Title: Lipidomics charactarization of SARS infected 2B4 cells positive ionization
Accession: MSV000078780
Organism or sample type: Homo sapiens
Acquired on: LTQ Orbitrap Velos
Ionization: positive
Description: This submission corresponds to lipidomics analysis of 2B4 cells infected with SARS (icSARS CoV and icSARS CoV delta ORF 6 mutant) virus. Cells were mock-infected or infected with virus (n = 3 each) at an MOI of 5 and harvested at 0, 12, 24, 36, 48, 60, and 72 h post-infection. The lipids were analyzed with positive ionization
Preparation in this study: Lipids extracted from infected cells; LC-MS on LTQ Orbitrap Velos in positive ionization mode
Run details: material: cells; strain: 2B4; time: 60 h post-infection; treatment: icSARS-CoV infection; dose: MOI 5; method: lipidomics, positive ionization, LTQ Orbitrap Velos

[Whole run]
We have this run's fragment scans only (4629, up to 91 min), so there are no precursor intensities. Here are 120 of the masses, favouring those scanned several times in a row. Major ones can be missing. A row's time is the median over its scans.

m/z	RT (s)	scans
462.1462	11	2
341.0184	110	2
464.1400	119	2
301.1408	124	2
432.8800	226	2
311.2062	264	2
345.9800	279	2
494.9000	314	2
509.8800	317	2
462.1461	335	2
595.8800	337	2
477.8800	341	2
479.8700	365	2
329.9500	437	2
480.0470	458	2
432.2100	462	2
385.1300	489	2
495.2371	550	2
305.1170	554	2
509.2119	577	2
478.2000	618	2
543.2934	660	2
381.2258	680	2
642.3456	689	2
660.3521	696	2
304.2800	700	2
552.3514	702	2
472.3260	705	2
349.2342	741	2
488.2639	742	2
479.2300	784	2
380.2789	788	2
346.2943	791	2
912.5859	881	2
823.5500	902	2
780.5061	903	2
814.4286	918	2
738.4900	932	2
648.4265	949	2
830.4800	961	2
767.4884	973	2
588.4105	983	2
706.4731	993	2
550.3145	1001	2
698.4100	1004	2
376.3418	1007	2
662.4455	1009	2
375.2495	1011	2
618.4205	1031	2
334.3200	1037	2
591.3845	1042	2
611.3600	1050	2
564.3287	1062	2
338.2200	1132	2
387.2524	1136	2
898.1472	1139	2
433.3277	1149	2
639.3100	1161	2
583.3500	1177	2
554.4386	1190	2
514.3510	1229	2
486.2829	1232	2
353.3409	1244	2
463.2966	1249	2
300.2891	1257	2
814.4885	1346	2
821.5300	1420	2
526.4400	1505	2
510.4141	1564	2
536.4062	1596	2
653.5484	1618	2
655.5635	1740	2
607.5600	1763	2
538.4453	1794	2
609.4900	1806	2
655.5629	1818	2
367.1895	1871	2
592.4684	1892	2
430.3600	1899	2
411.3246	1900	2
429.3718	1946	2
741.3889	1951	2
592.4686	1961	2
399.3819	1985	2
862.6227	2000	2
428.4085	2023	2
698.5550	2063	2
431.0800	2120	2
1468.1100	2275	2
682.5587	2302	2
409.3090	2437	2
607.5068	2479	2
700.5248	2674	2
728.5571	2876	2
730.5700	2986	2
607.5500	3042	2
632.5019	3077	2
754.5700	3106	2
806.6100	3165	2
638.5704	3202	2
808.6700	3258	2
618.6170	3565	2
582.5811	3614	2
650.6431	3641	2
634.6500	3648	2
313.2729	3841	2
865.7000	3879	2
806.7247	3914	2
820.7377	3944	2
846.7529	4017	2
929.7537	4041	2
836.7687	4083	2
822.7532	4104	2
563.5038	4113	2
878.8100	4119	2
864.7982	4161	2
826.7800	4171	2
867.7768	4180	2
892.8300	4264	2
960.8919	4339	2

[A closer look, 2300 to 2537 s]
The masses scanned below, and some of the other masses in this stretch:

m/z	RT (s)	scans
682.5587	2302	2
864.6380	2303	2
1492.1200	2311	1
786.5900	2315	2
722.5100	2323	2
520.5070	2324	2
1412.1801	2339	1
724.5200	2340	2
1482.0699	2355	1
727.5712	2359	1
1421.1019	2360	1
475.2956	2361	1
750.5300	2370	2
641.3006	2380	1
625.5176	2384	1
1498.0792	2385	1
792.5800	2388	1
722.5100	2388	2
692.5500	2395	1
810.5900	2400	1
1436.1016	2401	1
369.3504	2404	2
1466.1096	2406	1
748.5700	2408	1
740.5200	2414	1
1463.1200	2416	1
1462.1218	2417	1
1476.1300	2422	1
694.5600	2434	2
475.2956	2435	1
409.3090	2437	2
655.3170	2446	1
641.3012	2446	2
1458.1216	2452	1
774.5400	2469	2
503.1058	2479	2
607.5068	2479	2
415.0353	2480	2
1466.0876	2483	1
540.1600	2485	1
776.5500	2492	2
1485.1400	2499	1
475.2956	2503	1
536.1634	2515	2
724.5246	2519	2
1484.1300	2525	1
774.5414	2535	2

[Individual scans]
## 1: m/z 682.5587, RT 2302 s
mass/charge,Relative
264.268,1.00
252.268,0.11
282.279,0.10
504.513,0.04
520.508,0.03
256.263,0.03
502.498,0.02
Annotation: Likely the lipid HexCer 34:1;O2 (C40H77NO8, [M+H-H2O]+).
Fragment ions: 504.513: C34H66NO+ | 282.279: C18H36NO+ | 264.268: C18H34N+ | 252.268: C17H34N+

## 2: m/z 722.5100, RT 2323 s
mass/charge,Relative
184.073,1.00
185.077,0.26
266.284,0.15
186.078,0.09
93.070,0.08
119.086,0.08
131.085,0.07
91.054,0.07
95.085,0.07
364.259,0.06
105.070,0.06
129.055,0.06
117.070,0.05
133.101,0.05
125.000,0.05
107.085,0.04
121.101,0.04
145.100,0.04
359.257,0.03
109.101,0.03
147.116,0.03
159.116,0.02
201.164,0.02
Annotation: The ion is C41H73NO7P+. Class: Glycerophospholipids.
Fragment ions: 364.259: C18H39NO4P+ | 266.284: C18H36N+ | 184.073: C5H15NO4P+ | 133.101: C10H13+ | 131.085: C10H11+ | 129.055: C6H9O3+ | 125.000: C2H6O4P+ | 121.101: C9H13+ | 119.086: C9H11+ | 117.070: C9H9+ | 107.085: C8H11+ | 105.070: C8H9+ | 95.085: C7H11+ | 93.070: C7H9+ | 91.054: C7H7+

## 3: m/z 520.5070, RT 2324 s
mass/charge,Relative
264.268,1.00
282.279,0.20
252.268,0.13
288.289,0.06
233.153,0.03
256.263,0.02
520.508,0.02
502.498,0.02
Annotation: [M+H-H2O]+ of Cer 18:1;O2/16:0, C34H67NO3 (rule-based lipid annotation). Double-bond positions are not determined.
Fragment ions: 520.508: precursor | 288.289: C17H38NO2+ | 282.279: C18H36NO+ | 264.268: C18H34N+ | 252.268: C17H34N+

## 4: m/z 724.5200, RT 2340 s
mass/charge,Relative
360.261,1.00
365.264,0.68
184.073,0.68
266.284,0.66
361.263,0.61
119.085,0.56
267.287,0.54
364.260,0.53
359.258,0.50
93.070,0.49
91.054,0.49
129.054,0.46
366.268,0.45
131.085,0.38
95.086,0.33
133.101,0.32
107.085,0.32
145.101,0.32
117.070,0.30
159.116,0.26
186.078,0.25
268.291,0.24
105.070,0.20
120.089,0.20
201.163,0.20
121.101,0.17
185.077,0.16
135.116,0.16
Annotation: Small ions: 159.116 C12H15+, 145.101 C11H13+, 135.116 C10H15+, 133.101 C10H13+, 131.085 C10H11+, 129.054 C6H9O3+, 121.101 C9H13+, 119.085 C9H11+, 117.070 C9H9+, 107.085 C8H11+, 105.070 C8H9+, 95.086 C7H11+, 93.070 C7H9+, 91.054 C7H7+.

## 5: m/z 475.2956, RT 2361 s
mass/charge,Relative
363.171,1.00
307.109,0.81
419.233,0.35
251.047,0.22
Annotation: Likely formula C28H43O4P ([M+H]+, ion C28H44O4P+). Class: Organic phosphoric acids and derivatives.
Fragment ions: 419.233: C24H36O4P+ (loss of C4H8) | 363.171: C20H28O4P+ | 307.109: C16H20O4P+ | 251.047: C12H12O4P+
Structure candidates for C28H43O4P [M+H]+, most likely first: bis(2,4-ditert-butylphenyl) hydrogen phosphate, CC(C)(C)c1ccc(OP(=O)(O)Oc2ccc(C(C)(C)C)cc2C(C)(C)C)c(C(C)(C)C)c1 (36%) | other (64%)

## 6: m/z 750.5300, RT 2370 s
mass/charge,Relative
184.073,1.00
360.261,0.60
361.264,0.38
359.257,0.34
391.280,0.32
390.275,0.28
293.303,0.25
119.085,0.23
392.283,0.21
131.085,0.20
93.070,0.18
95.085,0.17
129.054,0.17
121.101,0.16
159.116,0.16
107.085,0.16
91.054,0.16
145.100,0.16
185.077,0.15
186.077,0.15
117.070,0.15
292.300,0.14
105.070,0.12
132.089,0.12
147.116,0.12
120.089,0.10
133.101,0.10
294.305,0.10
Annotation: Small ions: 159.116 C12H15+, 147.116 C11H15+, 145.100 C11H13+, 133.101 C10H13+, 131.085 C10H11+, 129.054 C6H9O3+, 121.101 C9H13+, 119.085 C9H11+, 117.070 C9H9+, 107.085 C8H11+, 105.070 C8H9+, 95.085 C7H11+, 93.070 C7H9+, 91.054 C7H7+.

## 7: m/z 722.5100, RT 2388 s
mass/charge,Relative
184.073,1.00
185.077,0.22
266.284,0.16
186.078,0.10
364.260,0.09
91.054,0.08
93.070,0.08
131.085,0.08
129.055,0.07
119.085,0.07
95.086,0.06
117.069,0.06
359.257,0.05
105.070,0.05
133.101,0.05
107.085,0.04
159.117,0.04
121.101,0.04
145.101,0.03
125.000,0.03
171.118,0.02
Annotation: The ion is C41H73NO7P+. Class: Glycerophospholipids.
Fragment ions: 364.260: C18H39NO4P+ | 359.257: C23H35O3+ | 266.284: C18H36N+ | 184.073: C5H15NO4P+ | 133.101: C10H13+ | 131.085: C10H11+ | 129.055: C6H9O3+ | 119.085: C9H11+ | 117.069: C9H9+ | 105.070: C8H9+ | 95.086: C7H11+ | 93.070: C7H9+ | 91.054: C7H7+

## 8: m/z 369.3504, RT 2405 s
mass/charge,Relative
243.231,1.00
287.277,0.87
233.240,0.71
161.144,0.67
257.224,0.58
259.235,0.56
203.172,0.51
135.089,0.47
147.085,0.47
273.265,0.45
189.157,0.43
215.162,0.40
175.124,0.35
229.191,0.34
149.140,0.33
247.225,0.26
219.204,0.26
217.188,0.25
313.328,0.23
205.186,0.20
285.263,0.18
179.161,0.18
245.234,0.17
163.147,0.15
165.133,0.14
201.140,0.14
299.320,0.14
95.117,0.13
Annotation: Best ion formula, uncertain: C27H45+. This scan alone may not settle the call. Much of the strong signal is not assigned to this ion.

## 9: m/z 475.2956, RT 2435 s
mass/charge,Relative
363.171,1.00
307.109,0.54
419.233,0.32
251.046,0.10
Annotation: Likely formula C28H43O4P ([M+H]+, ion C28H44O4P+). Class: Organic phosphoric acids and derivatives.
Fragment ions: 419.233: C24H36O4P+ (loss of C4H8) | 363.171: C20H28O4P+ | 307.109: C16H20O4P+ | 251.046: C12H12O4P+
Structure candidates for C28H43O4P [M+H]+, most likely first: bis(2,4-ditert-butylphenyl) hydrogen phosphate, CC(C)(C)c1ccc(OP(=O)(O)Oc2ccc(C(C)(C)C)cc2C(C)(C)C)c(C(C)(C)C)c1 (36%) | other (64%)

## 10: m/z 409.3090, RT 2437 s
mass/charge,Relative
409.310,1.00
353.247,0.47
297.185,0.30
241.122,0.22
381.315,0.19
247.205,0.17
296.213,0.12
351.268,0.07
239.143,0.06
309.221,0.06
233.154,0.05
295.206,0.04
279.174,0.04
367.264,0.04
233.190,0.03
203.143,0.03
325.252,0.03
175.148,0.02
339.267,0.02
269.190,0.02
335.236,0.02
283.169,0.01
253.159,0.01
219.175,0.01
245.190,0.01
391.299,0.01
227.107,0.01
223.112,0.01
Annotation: Likely formula C28H40O2 ([M+H]+, ion C28H41O2+).
Fragment ions: 409.310: precursor | 381.315: C27H41O+ (loss of CO) | 367.264: C25H35O2+ (loss of C3H6) | 353.247: C24H33O2+ (loss of C4H8) | 351.268: C25H35O+ (loss of C3H6O) | 339.267: C24H35O+ (loss of C4H6O) | 325.252: C23H33O+ (loss of C5H8O) | 309.221: C22H29O+ | 297.185: C20H25O2+ | 296.213: C21H28O+• | 295.206: C21H27O+ | 279.174: C20H23O+ | 247.205: C17H27O+ | 241.122: C16H17O2+ | 239.143: C17H19O+ | 233.190: C16H25O+ | 233.154: C15H21O2+ | 203.143: C14H19O+ | 175.148: C13H19+
Structure candidates for C28H40O2 [M+H]+, most likely first: CC(C)(C)C1=CC(=C2C=C(C(C)(C)C)C(=O)C(C(C)(C)C)=C2)C=C(C(C)(C)C)C1=O (32%) | CCCCC1=CC(=C2C=C(CCCC)C(=O)C(CCCC)=C2)C=C(CCCC)C1=O (7%) | CCC(C)C1=CC(=C2C=C(C(C)CC)C(=O)C(C(C)CC)=C2)C=C(C(C)CC)C1=O (6%) | CC(C)(C)C1=CC(=C2C=C(C(C)(C)C)C(=O)C(C(C)(C)C)=C2)C(=O)C(C(C)(C)C)=C1 (3%) | other (52%)

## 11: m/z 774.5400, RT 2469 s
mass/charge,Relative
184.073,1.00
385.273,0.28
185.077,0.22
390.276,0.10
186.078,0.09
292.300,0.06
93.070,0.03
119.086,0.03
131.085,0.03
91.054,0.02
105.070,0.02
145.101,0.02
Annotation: The ion is C45H77NO7P+. Class: Glycerophospholipids.
Fragment ions: 390.276: C20H41NO4P+ | 385.273: C25H37O3+ | 292.300: C20H38N+ | 184.073: C5H15NO4P+

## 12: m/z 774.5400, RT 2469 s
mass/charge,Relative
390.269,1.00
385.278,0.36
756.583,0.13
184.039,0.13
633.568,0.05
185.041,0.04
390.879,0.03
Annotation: Best ion formula, uncertain: C45H77NO7P+.
Fragment ions: 184.039: C11H6NO2+

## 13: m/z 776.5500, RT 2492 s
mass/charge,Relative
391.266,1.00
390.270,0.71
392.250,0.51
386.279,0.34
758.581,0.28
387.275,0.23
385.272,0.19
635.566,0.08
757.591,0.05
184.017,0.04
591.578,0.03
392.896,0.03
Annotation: Best ion formula, uncertain: C45H77NO7P+. The selected precursor is its M+2 isotope peak.

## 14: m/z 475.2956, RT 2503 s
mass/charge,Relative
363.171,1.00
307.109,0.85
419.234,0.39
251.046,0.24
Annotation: Likely formula C28H43O4P ([M+H]+, ion C28H44O4P+). Class: Organic phosphoric acids and derivatives.
Fragment ions: 419.234: C24H36O4P+ (loss of C4H8) | 363.171: C20H28O4P+ | 307.109: C16H20O4P+ | 251.046: C12H12O4P+
Structure candidates for C28H43O4P [M+H]+, most likely first: bis(2,4-ditert-butylphenyl) hydrogen phosphate, CC(C)(C)c1ccc(OP(=O)(O)Oc2ccc(C(C)(C)C)cc2C(C)(C)C)c(C(C)(C)C)c1 (36%) | other (64%)

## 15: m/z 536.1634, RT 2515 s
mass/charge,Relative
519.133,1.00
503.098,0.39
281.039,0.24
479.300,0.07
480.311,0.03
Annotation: Likely siloxane background ion. This scan alone may not settle the call.

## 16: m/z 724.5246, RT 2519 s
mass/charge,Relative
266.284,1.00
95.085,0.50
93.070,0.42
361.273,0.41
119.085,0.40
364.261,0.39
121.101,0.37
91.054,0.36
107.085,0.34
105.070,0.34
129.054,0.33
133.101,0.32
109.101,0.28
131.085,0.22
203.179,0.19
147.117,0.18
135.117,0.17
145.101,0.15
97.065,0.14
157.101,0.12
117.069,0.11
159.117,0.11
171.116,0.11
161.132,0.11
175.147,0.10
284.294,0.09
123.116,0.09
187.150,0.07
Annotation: The ion is C41H75NO7P+. Class: Glycerophospholipids.
Fragment ions: 364.261: C18H39NO4P+ | 361.273: C23H37O3+ | 284.294: C18H38NO+ | 266.284: C18H36N+ | 203.179: C15H23+ | 175.147: C13H19+ | 171.116: C13H15+ | 161.132: C12H17+ | 159.117: C12H15+ | 157.101: C12H13+ | 147.117: C11H15+ | 145.101: C11H13+ | 135.117: C10H15+ | 133.101: C10H13+ | 131.085: C10H11+ | 129.054: C6H9O3+ | 123.116: C9H15+ | 121.101: C9H13+ | 119.085: C9H11+ | 117.069: C9H9+ | 109.101: C8H13+ | 107.085: C8H11+ | 105.070: C8H9+ | 97.065: C6H9O+ | 95.085: C7H11+ | 93.070: C7H9+ | 91.054: C7H7+

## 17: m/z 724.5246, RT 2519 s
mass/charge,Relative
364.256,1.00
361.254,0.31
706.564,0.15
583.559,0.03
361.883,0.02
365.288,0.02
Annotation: The ion is C41H75NO7P+. This scan alone may not settle the call. Much of the strong signal is not assigned to this ion.

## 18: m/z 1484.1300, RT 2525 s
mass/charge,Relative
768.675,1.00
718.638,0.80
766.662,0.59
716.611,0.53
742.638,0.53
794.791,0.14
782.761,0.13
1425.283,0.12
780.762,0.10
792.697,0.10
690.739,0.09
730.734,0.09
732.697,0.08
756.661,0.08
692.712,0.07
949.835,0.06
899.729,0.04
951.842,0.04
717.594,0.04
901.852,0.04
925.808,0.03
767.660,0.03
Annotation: Best ion formula, uncertain: C84H161N2O14P2+. This ion alone may not settle the call. Much of the strong signal is not assigned to this ion.

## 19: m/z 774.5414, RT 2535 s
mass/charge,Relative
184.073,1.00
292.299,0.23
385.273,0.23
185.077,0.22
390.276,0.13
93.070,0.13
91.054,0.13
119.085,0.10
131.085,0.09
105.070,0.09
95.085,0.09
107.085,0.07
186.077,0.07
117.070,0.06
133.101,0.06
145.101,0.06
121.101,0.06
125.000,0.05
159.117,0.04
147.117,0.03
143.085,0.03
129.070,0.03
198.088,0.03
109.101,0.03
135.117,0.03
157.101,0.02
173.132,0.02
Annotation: The ion is C45H77NO7P+. Class: Glycerophospholipids.
Fragment ions: 390.276: C20H41NO4P+ | 385.273: C25H37O3+ | 292.299: C20H38N+ | 184.073: C5H15NO4P+ | 145.101: C11H13+ | 133.101: C10H13+ | 131.085: C10H11+ | 125.000: C2H6O4P+ | 121.101: C9H13+ | 119.085: C9H11+ | 117.070: C9H9+ | 107.085: C8H11+ | 105.070: C8H9+ | 95.085: C7H11+ | 93.070: C7H9+ | 91.054: C7H7+

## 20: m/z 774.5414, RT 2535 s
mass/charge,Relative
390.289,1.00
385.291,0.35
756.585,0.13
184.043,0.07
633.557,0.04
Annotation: The ion is C45H77NO7P+. Class: Glycerophospholipids. This scan alone may not settle the call.
Fragment ions: 633.557: C44H73O2+

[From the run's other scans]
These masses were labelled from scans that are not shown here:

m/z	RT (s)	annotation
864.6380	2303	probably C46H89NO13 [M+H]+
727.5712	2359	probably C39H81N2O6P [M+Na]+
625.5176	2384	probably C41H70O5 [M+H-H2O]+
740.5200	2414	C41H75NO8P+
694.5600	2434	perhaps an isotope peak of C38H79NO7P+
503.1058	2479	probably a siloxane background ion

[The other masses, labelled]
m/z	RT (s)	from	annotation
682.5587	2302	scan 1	likely HexCer 34:1;O2, C40H77NO8 [M+H-H2O]+
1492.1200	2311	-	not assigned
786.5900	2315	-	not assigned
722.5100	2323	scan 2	C41H73NO7P+
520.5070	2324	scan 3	Cer 18:1;O2/16:0, C34H67NO3 [M+H-H2O]+
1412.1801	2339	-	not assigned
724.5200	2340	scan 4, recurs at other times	not assigned (perhaps background, or a peak's tail)
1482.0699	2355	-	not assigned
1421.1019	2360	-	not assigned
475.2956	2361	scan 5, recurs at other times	probably C28H43O4P [M+H]+ (perhaps background, or a peak's tail)
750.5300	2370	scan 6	not assigned
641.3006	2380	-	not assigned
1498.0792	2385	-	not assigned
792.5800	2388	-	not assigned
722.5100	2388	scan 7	C41H73NO7P+
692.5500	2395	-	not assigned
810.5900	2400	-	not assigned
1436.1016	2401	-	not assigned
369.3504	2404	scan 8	tentatively C27H45+ (the spectrum may be mixed)
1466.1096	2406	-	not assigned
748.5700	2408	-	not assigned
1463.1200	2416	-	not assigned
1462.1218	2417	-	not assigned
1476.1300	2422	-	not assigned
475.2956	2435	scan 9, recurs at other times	probably C28H43O4P [M+H]+ (perhaps background, or a peak's tail)
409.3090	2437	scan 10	probably C28H40O2 [M+H]+
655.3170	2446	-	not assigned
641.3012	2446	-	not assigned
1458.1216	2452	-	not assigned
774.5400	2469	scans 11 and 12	C45H77NO7P+
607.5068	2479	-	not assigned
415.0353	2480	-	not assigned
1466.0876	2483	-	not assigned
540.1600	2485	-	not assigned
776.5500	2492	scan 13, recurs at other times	perhaps an isotope peak of C45H77NO7P+ (perhaps background, or a peak's tail)
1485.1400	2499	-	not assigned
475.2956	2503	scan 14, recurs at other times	probably C28H43O4P [M+H]+ (perhaps background, or a peak's tail)
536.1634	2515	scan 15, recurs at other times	probably a siloxane background ion (perhaps background, or a peak's tail)
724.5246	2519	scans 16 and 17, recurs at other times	C41H75NO7P+ (perhaps background, or a peak's tail)
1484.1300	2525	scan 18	tentatively C84H161N2O14P2+ (the spectrum may be mixed)
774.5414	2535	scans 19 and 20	C45H77NO7P+